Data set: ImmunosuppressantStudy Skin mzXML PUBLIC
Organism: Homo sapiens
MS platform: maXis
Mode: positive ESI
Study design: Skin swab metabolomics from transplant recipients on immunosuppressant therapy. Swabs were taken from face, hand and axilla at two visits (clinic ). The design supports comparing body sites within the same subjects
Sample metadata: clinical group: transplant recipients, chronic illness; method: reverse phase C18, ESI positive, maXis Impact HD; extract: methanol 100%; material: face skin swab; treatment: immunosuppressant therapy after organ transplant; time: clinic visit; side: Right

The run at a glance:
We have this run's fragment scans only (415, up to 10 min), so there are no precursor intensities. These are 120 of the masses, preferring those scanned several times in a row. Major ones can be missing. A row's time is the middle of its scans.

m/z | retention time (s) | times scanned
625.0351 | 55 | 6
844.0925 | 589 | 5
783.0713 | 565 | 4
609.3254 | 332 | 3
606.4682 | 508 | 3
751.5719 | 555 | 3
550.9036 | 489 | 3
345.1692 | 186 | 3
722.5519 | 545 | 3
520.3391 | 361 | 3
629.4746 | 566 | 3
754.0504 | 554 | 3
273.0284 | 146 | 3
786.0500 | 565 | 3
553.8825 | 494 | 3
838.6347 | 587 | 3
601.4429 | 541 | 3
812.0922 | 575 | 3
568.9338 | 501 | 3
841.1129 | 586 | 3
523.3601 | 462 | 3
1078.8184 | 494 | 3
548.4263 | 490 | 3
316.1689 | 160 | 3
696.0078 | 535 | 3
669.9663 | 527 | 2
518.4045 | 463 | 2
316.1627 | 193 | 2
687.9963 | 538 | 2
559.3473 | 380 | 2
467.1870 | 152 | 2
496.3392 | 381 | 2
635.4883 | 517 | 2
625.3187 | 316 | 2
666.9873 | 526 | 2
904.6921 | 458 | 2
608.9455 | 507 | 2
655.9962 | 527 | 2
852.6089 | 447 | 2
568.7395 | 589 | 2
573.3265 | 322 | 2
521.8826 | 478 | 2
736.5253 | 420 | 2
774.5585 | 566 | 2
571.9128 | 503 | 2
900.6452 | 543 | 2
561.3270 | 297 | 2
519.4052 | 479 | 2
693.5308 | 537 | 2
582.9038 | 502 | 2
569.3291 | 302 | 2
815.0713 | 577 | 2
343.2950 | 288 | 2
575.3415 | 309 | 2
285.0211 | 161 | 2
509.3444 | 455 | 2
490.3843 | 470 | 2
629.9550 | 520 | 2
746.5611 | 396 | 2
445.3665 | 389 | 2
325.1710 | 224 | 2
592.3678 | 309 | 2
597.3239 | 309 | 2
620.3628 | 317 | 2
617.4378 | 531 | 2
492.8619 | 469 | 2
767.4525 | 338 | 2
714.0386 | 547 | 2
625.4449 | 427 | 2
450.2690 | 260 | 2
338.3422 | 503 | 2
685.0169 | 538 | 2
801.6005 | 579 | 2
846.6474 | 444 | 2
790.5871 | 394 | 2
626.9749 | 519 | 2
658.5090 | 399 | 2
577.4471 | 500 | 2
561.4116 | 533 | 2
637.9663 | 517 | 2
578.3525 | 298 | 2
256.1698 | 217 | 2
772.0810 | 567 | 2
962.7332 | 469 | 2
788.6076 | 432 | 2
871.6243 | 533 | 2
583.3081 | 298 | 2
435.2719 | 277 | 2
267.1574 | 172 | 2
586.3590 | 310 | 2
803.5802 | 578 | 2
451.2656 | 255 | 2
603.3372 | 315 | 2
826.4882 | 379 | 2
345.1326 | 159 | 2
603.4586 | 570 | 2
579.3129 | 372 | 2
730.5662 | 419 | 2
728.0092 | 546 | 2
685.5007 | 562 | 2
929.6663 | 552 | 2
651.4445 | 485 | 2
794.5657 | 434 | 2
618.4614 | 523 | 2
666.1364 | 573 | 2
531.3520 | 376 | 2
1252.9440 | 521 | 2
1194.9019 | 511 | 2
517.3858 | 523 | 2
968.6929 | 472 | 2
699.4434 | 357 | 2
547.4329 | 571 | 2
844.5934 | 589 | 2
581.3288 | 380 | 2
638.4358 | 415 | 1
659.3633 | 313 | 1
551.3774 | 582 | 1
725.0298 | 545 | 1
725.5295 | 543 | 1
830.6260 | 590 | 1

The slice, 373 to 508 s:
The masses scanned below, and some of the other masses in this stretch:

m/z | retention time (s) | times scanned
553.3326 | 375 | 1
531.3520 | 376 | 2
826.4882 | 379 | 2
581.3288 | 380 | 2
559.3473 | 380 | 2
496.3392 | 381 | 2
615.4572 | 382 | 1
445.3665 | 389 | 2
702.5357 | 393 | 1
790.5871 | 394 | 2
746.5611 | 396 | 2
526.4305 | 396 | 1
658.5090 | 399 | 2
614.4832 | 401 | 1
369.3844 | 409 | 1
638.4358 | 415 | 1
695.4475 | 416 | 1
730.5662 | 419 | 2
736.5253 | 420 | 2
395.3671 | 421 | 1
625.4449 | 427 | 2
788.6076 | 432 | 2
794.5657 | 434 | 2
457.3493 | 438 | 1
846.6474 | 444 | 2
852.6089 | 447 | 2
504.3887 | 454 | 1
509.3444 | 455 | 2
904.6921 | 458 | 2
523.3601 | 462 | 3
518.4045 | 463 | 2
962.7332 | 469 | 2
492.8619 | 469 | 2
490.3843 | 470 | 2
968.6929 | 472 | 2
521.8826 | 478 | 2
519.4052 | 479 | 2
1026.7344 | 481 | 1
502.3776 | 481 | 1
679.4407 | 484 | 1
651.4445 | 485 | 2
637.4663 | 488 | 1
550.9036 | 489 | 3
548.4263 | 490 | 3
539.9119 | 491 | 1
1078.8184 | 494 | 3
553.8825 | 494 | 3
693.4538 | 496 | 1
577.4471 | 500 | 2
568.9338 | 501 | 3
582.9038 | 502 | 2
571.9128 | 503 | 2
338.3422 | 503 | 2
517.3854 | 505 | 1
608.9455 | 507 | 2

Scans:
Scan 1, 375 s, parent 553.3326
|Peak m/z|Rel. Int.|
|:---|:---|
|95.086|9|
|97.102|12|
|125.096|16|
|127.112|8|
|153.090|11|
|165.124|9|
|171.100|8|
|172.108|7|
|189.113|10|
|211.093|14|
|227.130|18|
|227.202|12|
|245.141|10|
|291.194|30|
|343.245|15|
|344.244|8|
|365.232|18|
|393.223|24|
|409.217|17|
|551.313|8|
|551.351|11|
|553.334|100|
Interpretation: Ion formula probably C28H50NaO9+.
Assigned peaks: 553.334 C28H50NaO9+ (precursor) | 393.223 C20H34NaO6+ (loss of C8H16O3) | 343.245 C17H36NaO5+ | 291.194 C16H28NaO3+ | 227.202 C14H27O2+ | 211.093 C9H16NaO4+ | 189.113 C9H17O4+ | 171.100 C7H16NaO3+ | 165.124 C9H18NaO+ | 127.112 C8H15O+ | 125.096 C8H13O+ | 95.086 C7H11+

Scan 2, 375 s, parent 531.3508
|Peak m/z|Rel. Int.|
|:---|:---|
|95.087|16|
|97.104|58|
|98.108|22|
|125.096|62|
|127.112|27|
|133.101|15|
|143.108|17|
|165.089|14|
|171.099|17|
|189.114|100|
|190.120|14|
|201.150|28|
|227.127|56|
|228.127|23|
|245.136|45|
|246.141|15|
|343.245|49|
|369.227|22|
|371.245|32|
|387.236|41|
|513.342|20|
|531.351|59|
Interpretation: Composition C28H51O9+; not identified further.

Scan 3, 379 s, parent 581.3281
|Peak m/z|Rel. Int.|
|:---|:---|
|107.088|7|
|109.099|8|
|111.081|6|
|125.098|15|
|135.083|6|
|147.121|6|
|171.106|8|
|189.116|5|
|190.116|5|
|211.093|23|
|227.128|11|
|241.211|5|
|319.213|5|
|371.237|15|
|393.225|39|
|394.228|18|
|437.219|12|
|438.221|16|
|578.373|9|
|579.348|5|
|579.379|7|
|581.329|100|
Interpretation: Ion formula probably C29H50NaO10+. A better scan would help confirm this.

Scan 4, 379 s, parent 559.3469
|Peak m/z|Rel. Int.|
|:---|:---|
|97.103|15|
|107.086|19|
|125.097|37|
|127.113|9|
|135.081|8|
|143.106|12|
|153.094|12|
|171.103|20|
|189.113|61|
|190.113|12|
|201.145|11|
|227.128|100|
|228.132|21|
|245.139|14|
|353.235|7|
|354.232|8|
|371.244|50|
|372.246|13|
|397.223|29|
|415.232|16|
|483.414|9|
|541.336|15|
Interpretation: Ion formula probably C29H51O10+.
Assigned peaks: 541.336 C29H49O9+ (loss of H2O) | 415.232 C21H35O8+ (loss of C8H16O2) | 397.223 C21H33O7+ (loss of C8H18O3) | 371.244 C20H35O6+ (loss of C9H16O4) | 245.139 C12H21O5+ | 227.128 C12H19O4+ | 189.113 C9H17O4+ | 135.081 C9H11O+ | 127.113 C8H15O+ | 125.097 C8H13O+ | 107.086 C8H11+

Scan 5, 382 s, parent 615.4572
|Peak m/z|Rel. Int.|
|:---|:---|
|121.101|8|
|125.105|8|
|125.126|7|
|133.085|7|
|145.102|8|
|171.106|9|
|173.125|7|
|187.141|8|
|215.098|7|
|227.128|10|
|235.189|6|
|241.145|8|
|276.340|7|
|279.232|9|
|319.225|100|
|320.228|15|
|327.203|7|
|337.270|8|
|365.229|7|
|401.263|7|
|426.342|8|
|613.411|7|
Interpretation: Fragments with one fitting formula: 145.102 C11H13+, 121.101 C9H13+.

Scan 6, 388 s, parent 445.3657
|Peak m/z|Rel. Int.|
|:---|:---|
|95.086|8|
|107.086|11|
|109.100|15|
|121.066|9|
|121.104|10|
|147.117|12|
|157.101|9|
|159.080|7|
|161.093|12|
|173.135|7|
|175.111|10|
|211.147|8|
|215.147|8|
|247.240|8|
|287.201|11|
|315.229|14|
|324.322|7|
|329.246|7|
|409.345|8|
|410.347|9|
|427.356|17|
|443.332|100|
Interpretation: Ion formula probably C29H49O3+. A better scan would help confirm this.

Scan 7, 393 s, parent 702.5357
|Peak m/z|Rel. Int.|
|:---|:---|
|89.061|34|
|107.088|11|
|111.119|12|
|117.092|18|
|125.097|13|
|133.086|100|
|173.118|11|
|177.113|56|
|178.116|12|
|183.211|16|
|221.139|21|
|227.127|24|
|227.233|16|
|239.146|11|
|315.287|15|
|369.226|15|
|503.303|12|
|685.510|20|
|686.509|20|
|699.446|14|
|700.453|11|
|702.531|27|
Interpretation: Ion formula probably C35H76NO12+. Class: Organooxygen compounds.
Assigned peaks: 702.531 C35H76NO12+ (precursor) | 686.509 C34H72NO12+ (loss of CH4) | 685.510 C35H73O12+ (loss of NH3) | 369.226 C20H33O6+ | 227.127 C12H19O4+ | 221.139 C10H21O5+ | 183.211 C13H27+ | 177.113 C8H17O4+ | 173.118 C9H17O3+ | 133.086 C6H13O3+ | 125.097 C8H13O+

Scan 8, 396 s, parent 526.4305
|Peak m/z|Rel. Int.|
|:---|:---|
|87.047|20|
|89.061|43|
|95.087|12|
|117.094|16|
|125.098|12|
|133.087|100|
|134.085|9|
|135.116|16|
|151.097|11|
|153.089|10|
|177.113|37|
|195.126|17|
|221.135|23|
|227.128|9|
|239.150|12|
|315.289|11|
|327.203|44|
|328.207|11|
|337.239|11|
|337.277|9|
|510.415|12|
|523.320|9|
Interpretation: Ion formula probably C27H60NO8+. A better scan would help confirm this.

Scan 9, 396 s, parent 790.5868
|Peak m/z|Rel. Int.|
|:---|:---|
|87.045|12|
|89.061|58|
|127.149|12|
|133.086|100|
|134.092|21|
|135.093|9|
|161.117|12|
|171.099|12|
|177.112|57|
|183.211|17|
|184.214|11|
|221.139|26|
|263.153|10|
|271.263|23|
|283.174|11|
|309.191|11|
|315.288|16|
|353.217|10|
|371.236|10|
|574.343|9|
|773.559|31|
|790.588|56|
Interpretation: Ion C39H84NO14+, likely [M+NH4]+ of C39H80O14; structure open. Class: Organooxygen compounds.
Assigned peaks: 790.588 C39H84NO14+ (precursor) | 773.559 C39H81O14+ (loss of NH3) | 371.236 C27H31O+ | 353.217 C16H33O8+ | 315.288 C19H39O3+ | 309.191 C14H29O7+ | 283.174 C12H27O7+ | 271.263 C17H35O2+ | 221.139 C10H21O5+ | 183.211 C13H27+ | 177.112 C8H17O4+ | 161.117 C8H17O3+ | 133.086 C6H13O3+ | 127.149 C9H19+ | 87.045 C4H7O2+
Possible structures for C39H80O14 [M+NH4]+ (probability): CCCCCCCCCCCCCOCCOCCOCCOCCOCCOCCOCCOCCOCCOCCOCCOCCOCCO, p=0.37 | CC(C)CCCCCCCCCCOCCOCCOCCOCCOCCOCCOCCOCCOCCOCCOCCOCCOCCO, p=0.06 | something else, p=0.57

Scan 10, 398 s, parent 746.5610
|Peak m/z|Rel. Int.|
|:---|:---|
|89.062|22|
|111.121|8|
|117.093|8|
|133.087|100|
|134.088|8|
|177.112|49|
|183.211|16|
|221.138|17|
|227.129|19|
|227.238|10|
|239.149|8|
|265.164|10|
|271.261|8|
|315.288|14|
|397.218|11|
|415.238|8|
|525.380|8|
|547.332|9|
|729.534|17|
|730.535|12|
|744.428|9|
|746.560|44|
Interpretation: Ion C37H80NO13+, likely [M+NH4]+ of C37H76O13; structure open. Class: Organooxygen compounds.
Assigned peaks: 746.560 C37H80NO13+ (precursor) | 730.535 C36H76NO13+ (loss of CH4) | 729.534 C37H77O13+ (loss of NH3) | 547.332 C24H51O13+ (loss of C13H29N) | 315.288 C19H39O3+ | 265.164 C12H25O6+ | 239.149 C10H23O6+ | 227.238 C15H31O+ | 227.129 C12H19O4+ | 221.138 C10H21O5+ | 183.211 C13H27+ | 177.112 C8H17O4+ | 133.087 C6H13O3+
Possible structures for C37H76O13 [M+NH4]+ (probability): CCCCCCCCCCCCCOCCOCCOCCOCCOCCOCCOCCOCCOCCOCCOCCOCCO, p=0.32 | CC(C)CCCCCCCCCCOCCOCCOCCOCCOCCOCCOCCOCCOCCOCCOCCOCCO, p=0.05 | something else, p=0.63

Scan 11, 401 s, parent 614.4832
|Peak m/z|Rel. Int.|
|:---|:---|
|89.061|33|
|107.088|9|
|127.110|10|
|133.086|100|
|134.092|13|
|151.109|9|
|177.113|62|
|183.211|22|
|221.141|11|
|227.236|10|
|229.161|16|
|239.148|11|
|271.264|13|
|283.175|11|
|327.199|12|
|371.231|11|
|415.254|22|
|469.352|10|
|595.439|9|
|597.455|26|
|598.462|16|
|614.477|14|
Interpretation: Ion C31H68NO10+, likely [M+NH4]+ of C31H64O10; structure open. Class: Organooxygen compounds.
Assigned peaks: 614.477 C31H68NO10+ (precursor) | 597.455 C31H65O10+ (loss of NH3) | 415.254 C18H39O10+ (loss of C13H29N) | 283.175 C12H27O7+ | 271.264 C17H35O2+ | 239.148 C10H23O6+ | 227.236 C15H31O+ | 221.141 C13H19NO2+• | 183.211 C13H27+ | 177.113 C8H17O4+ | 133.086 C6H13O3+
Possible structures for C31H64O10 [M+NH4]+ (probability): CCCCCCCCCCCCCOCCOCCOCCOCCOCCOCCOCCOCCOCCO, p=0.32 | CC(C)CCCCCCCCCCOCCOCCOCCOCCOCCOCCOCCOCCOCCO, p=0.03 | something else, p=0.65

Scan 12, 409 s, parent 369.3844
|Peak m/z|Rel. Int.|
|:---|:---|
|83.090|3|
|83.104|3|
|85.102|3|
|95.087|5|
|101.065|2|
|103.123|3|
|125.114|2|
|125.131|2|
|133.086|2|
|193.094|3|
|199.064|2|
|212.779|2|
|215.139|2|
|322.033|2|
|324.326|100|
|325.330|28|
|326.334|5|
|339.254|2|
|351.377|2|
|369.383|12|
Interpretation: Tentatively Stearamidopropyl dimethylamine, CCCCCCCCCCCCCCCCCC(=O)NCCCN(C)C or a related isomer (C23H48N2O, [M+H]+). A better scan would help confirm this.
Assigned peaks: 369.383 C23H49N2O+ (precursor) | 324.326 C21H42NO+ (loss of C2H7N)

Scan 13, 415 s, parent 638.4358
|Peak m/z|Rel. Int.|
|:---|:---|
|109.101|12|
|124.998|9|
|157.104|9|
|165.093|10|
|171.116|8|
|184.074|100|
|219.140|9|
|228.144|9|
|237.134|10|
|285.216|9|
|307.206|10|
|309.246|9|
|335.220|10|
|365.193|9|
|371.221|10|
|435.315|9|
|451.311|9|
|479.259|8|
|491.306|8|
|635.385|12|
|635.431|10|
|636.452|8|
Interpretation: Tentatively the lipid PS O-26:0 (C32H64NO9P, [M+H]+). A better scan would help confirm this.
Assigned peaks: 371.221 C16H36O7P+ | 335.220 C20H31O4+ | 307.206 C22H27O+ | 237.134 C10H21O6+ | 184.074 C5H15NO4P+ | 171.116 C13H15+ | 109.101 C8H13+

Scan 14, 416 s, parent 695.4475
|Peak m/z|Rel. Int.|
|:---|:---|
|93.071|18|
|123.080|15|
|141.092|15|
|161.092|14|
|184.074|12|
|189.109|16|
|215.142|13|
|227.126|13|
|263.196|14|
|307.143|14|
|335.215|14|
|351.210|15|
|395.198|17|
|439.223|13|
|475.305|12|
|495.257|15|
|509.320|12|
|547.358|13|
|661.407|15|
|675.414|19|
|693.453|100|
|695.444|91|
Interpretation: Fragments with one fitting formula: 161.092 C6H13N2O3+.

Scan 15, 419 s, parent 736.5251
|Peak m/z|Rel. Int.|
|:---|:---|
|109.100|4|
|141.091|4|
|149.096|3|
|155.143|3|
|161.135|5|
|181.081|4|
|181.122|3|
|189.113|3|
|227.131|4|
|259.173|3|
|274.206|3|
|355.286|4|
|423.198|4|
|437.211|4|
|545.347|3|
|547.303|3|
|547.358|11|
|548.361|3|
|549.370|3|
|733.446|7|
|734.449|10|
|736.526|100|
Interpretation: Ion formula probably C42H75NO7P+. A better scan would help confirm this.

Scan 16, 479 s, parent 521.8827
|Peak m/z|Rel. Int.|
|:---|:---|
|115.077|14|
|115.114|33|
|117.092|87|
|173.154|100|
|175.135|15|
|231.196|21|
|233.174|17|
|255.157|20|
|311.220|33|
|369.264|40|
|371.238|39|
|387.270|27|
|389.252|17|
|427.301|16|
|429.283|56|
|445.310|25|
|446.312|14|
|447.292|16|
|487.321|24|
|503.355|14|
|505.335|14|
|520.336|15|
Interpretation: Fragments with one fitting formula: 173.154 C10H21O2+, 117.092 C6H13O2+.

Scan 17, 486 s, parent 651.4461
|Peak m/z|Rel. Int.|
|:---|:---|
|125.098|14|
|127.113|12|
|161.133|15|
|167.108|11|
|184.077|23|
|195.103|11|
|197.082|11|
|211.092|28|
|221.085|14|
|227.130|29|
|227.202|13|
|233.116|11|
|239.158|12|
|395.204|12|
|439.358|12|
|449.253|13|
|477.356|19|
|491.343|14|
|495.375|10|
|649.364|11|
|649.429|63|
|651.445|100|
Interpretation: Fragments with one fitting formula: 167.108 C10H15O2+, 161.133 C12H17+, 127.113 C8H15O+.

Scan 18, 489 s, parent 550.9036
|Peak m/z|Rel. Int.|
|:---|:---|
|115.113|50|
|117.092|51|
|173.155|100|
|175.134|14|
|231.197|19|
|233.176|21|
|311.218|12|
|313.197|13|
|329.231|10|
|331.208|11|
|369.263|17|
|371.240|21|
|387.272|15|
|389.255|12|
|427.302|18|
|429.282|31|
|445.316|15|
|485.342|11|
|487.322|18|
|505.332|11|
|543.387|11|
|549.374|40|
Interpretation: Fragments with one fitting formula: 173.155 C10H21O2+, 117.092 C6H13O2+.

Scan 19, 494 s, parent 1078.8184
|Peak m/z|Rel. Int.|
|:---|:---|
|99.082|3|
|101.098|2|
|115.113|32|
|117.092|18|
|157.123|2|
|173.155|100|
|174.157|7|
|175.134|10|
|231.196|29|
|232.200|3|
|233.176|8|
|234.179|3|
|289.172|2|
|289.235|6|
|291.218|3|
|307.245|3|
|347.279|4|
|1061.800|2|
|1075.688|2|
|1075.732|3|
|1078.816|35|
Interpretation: Fragments with one fitting formula: 173.155 C10H21O2+, 117.092 C6H13O2+.

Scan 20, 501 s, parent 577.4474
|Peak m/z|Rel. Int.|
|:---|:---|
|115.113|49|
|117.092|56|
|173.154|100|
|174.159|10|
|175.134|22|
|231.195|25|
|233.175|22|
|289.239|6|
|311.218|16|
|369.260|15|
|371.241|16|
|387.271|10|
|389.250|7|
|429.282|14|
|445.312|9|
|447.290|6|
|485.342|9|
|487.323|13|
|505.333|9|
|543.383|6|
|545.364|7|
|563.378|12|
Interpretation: Ion formula probably C35H61O6+. A better scan would help confirm this.
Assigned peaks: 371.241 C20H35O6+ | 289.239 C16H33O4+ | 233.175 C12H25O4+ | 231.195 C13H27O3+ | 175.134 C9H19O3+ | 173.154 C10H21O2+ | 115.113 C7H15O+

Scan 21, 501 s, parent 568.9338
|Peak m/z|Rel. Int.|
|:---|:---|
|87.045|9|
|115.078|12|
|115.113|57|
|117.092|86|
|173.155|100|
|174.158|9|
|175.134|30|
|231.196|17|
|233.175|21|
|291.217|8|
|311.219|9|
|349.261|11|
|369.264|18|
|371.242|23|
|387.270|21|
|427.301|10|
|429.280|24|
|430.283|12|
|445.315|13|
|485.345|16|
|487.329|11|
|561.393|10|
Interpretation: Fragments with one fitting formula: 173.155 C10H21O2+, 117.092 C6H13O2+.

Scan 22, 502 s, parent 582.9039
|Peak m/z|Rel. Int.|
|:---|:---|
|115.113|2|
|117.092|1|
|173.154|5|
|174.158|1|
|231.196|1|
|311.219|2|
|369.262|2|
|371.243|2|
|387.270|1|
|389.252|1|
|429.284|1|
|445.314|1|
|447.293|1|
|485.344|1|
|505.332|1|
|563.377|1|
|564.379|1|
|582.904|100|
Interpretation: Fragments with one fitting formula: 173.154 C10H21O2+, 117.092 C6H13O2+.

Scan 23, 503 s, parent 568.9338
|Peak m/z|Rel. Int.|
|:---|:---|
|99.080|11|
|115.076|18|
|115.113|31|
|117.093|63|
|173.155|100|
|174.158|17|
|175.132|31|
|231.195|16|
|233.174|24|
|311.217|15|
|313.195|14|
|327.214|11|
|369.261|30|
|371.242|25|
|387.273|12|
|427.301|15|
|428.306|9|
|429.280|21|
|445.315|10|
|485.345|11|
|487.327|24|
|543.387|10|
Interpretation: Fragments with one fitting formula: 173.155 C10H21O2+, 115.076 C6H11O2+.

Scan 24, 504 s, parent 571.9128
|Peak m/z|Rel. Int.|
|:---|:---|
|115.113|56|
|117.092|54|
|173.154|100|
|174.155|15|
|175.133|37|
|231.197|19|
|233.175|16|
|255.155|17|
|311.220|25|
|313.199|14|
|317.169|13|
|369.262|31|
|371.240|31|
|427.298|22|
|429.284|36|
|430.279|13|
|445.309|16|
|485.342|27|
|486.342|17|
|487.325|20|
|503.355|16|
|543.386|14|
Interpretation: Fragments with one fitting formula: 173.154 C10H21O2+.

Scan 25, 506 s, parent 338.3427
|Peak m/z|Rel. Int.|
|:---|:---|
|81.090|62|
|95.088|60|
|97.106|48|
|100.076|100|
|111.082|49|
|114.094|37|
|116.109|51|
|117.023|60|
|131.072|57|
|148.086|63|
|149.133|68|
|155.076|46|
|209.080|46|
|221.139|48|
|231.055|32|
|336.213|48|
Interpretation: Ion formula probably C22H44NO+. A better scan would help confirm this. Much of the strong signal is not assigned to this ion.

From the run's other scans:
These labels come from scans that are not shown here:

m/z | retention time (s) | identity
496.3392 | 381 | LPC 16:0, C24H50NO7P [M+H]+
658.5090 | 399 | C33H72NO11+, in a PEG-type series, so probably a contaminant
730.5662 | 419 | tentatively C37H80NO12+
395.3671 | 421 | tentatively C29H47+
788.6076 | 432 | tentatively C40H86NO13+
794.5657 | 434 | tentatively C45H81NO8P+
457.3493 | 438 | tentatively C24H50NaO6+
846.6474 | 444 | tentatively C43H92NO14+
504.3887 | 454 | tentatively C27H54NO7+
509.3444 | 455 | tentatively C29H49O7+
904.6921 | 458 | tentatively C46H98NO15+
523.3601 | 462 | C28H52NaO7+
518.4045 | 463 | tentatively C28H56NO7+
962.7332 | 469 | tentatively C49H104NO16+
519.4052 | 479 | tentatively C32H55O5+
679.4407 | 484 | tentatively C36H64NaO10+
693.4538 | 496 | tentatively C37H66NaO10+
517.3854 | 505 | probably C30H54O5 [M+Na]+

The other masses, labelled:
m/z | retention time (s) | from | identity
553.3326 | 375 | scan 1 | tentatively C28H50NaO9+
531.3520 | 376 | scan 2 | probably C28H51O9+
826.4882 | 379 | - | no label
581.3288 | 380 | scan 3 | tentatively C29H50NaO10+
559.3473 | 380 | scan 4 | tentatively C29H51O10+
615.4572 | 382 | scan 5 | no label
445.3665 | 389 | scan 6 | tentatively C29H49O3+
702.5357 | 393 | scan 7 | tentatively C35H76NO12+, in a PEG-type series, so probably a contaminant
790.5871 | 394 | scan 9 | probably C39H80O14 [M+NH4]+, in a PEG-type series, so probably a contaminant
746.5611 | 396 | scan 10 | probably C37H76O13 [M+NH4]+, in a PEG-type series, so probably a contaminant
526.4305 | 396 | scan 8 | tentatively C27H60NO8+, in a PEG-type series, so probably a contaminant
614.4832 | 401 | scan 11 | probably C31H64O10 [M+NH4]+, in a PEG-type series, so probably a contaminant
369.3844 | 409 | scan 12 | tentatively Stearamidopropyl dimethylamine or an isomer, C23H48N2O [M+H]+, usually a lab contaminant
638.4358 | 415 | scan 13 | tentatively PS O-26:0, C32H64NO9P [M+H]+
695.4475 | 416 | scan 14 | no label
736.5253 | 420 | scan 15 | tentatively C42H75NO7P+
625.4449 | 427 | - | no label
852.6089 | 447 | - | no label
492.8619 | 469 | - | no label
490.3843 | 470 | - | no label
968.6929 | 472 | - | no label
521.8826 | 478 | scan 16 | no label
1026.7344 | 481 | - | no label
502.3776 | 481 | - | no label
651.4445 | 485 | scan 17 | no label
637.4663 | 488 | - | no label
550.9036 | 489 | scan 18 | no label
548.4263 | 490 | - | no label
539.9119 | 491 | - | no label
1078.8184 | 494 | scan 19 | no label
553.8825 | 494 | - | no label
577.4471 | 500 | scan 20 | tentatively C35H61O6+
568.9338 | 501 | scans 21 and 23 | no label
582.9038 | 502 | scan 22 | no label
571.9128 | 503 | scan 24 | no label
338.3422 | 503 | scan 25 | tentatively C22H44NO+ (the spectrum may be mixed)
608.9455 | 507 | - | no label